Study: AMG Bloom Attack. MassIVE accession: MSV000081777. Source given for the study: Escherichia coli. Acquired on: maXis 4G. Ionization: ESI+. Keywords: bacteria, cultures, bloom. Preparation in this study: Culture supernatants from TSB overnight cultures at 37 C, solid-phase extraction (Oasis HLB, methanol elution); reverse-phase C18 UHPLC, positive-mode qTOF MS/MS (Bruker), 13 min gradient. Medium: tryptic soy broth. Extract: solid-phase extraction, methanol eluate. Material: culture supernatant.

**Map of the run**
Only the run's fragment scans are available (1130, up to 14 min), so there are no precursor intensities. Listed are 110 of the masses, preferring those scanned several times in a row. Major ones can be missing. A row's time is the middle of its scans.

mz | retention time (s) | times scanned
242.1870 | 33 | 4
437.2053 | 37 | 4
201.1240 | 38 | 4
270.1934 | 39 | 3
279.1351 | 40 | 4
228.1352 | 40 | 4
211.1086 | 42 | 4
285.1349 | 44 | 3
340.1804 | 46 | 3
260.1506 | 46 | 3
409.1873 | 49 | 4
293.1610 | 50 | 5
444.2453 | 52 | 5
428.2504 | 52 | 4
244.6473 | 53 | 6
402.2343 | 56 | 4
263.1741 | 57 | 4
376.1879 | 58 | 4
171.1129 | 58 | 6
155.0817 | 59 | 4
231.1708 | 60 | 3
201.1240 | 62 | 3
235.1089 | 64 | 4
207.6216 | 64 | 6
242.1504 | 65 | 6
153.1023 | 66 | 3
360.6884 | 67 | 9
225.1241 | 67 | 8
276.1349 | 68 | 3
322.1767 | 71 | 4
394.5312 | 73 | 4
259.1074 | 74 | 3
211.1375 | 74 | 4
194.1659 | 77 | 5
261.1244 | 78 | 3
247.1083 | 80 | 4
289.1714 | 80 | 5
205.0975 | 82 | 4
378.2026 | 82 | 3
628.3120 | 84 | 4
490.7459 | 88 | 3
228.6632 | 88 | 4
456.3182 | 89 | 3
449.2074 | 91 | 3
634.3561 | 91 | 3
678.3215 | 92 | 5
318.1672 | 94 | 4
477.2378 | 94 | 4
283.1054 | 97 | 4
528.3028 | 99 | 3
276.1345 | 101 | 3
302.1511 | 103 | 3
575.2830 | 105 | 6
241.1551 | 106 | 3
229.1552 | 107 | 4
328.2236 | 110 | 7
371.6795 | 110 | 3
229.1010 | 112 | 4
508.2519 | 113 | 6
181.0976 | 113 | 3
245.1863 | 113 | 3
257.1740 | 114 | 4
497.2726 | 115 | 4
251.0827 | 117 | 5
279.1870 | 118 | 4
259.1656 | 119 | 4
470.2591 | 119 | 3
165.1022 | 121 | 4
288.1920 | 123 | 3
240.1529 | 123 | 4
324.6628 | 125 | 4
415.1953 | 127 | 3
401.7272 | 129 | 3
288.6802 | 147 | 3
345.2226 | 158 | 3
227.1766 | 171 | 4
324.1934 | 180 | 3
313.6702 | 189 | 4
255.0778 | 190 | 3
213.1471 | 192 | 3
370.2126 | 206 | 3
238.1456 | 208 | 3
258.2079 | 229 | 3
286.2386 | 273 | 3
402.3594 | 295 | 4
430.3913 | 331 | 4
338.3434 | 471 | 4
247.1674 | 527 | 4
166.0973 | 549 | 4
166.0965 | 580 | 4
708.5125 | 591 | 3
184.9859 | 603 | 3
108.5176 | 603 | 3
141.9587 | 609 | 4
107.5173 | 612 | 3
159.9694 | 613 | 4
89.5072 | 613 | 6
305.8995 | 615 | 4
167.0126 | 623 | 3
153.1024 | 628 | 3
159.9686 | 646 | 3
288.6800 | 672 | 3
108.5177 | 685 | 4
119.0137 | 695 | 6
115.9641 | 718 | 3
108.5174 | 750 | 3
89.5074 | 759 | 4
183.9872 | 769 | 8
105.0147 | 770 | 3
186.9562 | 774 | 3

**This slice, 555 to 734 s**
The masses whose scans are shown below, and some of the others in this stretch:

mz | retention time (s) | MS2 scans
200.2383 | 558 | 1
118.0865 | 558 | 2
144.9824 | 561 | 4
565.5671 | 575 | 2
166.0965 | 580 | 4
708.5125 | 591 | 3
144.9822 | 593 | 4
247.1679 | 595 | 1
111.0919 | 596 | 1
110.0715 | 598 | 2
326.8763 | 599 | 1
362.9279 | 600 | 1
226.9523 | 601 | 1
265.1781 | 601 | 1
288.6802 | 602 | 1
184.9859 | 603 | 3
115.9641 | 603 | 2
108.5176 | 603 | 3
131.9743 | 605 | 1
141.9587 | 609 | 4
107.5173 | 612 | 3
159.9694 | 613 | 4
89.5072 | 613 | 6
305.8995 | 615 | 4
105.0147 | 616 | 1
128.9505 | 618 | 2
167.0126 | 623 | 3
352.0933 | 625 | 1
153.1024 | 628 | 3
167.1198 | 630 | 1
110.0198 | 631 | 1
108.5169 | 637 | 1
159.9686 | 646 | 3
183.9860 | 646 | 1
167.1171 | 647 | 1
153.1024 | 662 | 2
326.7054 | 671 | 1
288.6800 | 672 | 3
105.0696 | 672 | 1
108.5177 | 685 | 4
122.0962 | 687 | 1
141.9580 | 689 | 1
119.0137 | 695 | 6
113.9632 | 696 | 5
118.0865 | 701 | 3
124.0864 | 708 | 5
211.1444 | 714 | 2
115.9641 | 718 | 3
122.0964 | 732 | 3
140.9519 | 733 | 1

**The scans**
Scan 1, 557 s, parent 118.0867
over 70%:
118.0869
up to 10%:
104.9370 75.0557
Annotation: Best ion formula, uncertain: C5H12NO2+. This scan alone may not settle the call.

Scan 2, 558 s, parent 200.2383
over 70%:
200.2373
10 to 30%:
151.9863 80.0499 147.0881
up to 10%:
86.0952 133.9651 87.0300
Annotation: Best ion formula, uncertain: C13H30N+. This scan alone may not settle the call.

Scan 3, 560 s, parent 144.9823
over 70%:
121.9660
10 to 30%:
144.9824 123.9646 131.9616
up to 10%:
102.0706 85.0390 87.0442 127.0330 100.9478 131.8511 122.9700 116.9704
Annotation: Likely inorganic or metal-containing ion. Confidence 0.80.

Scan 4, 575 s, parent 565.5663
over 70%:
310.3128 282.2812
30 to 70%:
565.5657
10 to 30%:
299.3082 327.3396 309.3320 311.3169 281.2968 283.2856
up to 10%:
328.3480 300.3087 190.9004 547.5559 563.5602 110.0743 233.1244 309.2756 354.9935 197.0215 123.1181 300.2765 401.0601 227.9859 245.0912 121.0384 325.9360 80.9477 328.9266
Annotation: [M+H]+ of C36H72N2O2; probably N-[2-(hexadecanoylamino)ethyl]octadecanamide, CCCCCCCCCCCCCCCCCC(=O)NCCNC(=O)CCCCCCCCCCCCCCC or a near isomer. Confidence 0.72.
Annotated peaks:
  327.3396 = C20H43N2O+
  310.3128 = C20H40NO+
  299.3082 = C18H39N2O+
  282.2812 = C18H36NO+
  281.2968 = C18H37N2+

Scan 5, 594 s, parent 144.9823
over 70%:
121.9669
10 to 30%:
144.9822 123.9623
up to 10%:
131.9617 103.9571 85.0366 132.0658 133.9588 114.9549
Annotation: Likely inorganic or metal-containing ion. Confidence 0.80.

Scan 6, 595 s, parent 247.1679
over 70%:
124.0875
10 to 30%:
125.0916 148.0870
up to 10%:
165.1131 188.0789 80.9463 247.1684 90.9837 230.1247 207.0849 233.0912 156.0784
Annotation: Best ion formula, uncertain: C12H19N6+. This scan alone may not settle the call. Confidence 0.90.
Annotated peaks:
  247.1684 = precursor
  165.1131 = C8H13N4+ (loss of C4H6N2)
  148.0870 = C8H10N3+ (loss of C4H9N3)
  124.0875 = C6H10N3+

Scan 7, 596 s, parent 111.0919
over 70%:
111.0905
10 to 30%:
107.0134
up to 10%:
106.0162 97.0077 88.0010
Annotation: Best ion formula, uncertain: C6H11N2+.

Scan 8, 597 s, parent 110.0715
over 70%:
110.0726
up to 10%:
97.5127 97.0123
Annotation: Ion formula C5H8N3+; adduct and structure open. This scan alone may not settle the call.

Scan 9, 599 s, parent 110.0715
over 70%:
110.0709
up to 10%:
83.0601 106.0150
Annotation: C5H8N3+; most likely C5H7N3 as [M+H]+. No structure assigned. This scan alone may not settle the call. Confidence 0.92.
Annotated peaks:
  110.0709 = precursor
  83.0601 = C4H7N2+ (loss of HCN)
Candidates for C5H7N3 [M+H]+, with the chance of each:
  3,4-diaminopyridine, N=c1cc[nH]cc1N (0.25)
  2,3-Diaminopyridine, Nc1cccnc1N (0.14)
  not listed (0.61)

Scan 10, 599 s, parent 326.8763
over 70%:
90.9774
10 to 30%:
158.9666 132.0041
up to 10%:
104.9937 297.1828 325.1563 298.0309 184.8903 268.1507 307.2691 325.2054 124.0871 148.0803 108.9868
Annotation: Probably not a sample metabolite as such: salt cluster ion, C2H6O6Cl2Na4K+. This scan alone may not settle the call. Confidence 0.92.

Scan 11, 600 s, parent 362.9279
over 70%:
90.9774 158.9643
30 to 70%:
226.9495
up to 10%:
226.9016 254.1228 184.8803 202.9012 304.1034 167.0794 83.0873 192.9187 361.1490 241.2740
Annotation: Likely salt cluster ion. Confidence 0.80.

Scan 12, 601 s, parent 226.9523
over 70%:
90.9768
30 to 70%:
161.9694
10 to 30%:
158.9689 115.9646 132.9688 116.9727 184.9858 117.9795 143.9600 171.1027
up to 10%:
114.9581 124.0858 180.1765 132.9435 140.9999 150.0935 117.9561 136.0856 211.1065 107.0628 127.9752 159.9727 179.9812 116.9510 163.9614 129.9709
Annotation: Likely salt cluster ion. This scan alone may not settle the call. Confidence 0.78.

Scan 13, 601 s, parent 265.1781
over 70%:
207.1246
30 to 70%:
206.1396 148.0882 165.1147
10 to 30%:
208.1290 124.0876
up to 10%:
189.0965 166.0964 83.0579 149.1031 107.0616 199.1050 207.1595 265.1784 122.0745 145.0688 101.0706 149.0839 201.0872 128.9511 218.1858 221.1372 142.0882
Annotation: Best ion formula, uncertain: C12H21N6O+. This ion alone may not settle the call. Confidence 0.54.
Annotated peaks:
  265.1784 = precursor
  207.1595 = C11H19N4+ (loss of CH2N2O)
  207.1246 = C10H15N4O+ (loss of C2H6N2)
  206.1396 = C10H16N5+ (loss of C2H5NO)
  166.0964 = C8H12N3O+ (loss of C4H9N3)
  124.0876 = C6H10N3+
  107.0616 = C6H7N2+
  101.0706 = C4H9N2O+

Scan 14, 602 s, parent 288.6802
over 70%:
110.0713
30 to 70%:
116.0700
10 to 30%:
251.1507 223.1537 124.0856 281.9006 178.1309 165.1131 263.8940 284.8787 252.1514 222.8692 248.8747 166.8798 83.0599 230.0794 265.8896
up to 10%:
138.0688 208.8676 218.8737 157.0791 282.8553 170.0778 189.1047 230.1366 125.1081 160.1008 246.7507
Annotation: No confident match or formula.

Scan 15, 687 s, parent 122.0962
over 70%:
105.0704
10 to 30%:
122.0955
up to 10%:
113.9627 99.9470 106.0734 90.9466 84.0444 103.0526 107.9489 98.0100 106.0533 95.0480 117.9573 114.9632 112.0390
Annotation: Ion formula C8H12N+; adduct and structure open. Confidence 0.96. Class: Benzene and substituted derivatives. This scan alone may not settle the call.
Annotated peaks:
  122.0955 = precursor
  105.0704 = C8H9+ (loss of NH3)

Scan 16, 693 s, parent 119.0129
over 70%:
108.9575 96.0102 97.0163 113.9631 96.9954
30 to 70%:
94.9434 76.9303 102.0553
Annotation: Likely inorganic or metal-containing ion. This scan alone may not settle the call. Confidence 0.75.

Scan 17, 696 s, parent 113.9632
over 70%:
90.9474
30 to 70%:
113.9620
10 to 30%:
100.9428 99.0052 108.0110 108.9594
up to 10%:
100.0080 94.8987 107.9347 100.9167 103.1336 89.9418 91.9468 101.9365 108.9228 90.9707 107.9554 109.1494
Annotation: Likely inorganic or metal-containing ion. Confidence 0.80.

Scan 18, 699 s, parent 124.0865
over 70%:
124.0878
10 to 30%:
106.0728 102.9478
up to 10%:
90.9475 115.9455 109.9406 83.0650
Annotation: C6H10N3+; most likely C6H9N3 as [M+H]+. No structure assigned.

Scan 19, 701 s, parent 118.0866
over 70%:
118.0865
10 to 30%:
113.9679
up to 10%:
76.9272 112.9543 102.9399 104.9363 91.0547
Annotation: Best ion formula, uncertain: C5H12NO2+.

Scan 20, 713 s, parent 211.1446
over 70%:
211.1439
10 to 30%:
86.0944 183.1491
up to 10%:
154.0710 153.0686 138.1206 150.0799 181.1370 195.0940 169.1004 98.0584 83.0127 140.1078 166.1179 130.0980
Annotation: Best ion formula, uncertain: C11H19N2O2+.

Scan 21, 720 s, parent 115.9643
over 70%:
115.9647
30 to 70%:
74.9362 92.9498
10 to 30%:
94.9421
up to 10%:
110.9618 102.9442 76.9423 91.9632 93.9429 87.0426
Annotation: Likely inorganic or metal-containing ion. Confidence 0.80.

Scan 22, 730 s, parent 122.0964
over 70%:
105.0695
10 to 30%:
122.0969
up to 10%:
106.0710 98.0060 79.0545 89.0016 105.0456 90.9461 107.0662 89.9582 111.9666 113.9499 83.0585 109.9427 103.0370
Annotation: Ion formula C8H12N+; adduct and structure open. This scan alone may not settle the call. Confidence 0.97.
Annotated peaks:
  122.0969 = precursor
  105.0695 = C8H9+ (loss of NH3)
  79.0545 = C6H7+ (loss of C2H5N)

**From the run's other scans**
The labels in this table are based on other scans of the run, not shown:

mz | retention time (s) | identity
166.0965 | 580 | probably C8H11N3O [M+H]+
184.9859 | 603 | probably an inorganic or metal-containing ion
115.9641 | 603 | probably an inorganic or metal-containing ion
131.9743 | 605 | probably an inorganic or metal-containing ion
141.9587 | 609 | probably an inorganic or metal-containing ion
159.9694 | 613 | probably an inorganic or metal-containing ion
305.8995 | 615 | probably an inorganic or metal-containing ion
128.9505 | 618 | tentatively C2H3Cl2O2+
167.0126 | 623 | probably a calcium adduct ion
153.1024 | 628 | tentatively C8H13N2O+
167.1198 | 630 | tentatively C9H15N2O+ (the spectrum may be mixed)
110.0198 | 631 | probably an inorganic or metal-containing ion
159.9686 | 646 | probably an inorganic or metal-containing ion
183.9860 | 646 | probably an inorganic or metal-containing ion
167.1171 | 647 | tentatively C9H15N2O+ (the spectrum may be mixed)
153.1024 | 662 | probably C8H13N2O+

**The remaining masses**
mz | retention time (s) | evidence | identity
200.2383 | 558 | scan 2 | tentatively C13H30N+
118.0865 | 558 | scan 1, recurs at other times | tentatively C5H12NO2+ (perhaps background, or a peak's tail)
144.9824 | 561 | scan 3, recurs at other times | probably an inorganic or metal-containing ion (perhaps background, or a peak's tail)
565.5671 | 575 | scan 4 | likely N-[2-(hexadecanoylamino)ethyl]octadecanamide or an isomer, C36H72N2O2 [M+H]+, usually a lab contaminant
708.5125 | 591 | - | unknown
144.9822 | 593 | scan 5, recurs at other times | probably an inorganic or metal-containing ion (perhaps background, or a peak's tail)
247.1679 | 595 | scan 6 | tentatively C12H19N6+
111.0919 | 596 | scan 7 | tentatively C6H11N2+
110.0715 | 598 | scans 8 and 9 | probably C5H7N3 [M+H]+
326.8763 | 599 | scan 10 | probably a salt cluster ion
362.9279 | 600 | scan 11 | probably a salt cluster ion
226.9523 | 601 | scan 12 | probably a salt cluster ion
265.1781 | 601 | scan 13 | tentatively C12H21N6O+
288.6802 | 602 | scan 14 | unknown
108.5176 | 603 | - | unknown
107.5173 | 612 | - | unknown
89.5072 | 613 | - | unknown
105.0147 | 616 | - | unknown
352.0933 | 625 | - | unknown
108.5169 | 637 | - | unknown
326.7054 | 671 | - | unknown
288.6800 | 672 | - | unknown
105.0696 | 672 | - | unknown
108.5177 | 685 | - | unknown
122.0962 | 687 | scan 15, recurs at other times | probably C8H12N+ (perhaps background, or a peak's tail)
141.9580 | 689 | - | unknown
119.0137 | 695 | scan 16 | probably an inorganic or metal-containing ion
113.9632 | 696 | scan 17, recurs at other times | probably an inorganic or metal-containing ion (perhaps background, or a peak's tail)
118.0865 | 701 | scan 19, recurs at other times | tentatively C5H12NO2+ (perhaps background, or a peak's tail)
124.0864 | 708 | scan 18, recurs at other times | probably C6H9N3 [M+H]+ (perhaps background, or a peak's tail)
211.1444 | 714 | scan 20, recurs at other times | tentatively C11H19N2O2+ (perhaps background, or a peak's tail)
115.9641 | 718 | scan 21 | probably an inorganic or metal-containing ion
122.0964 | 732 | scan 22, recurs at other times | probably C8H12N+ (perhaps background, or a peak's tail)
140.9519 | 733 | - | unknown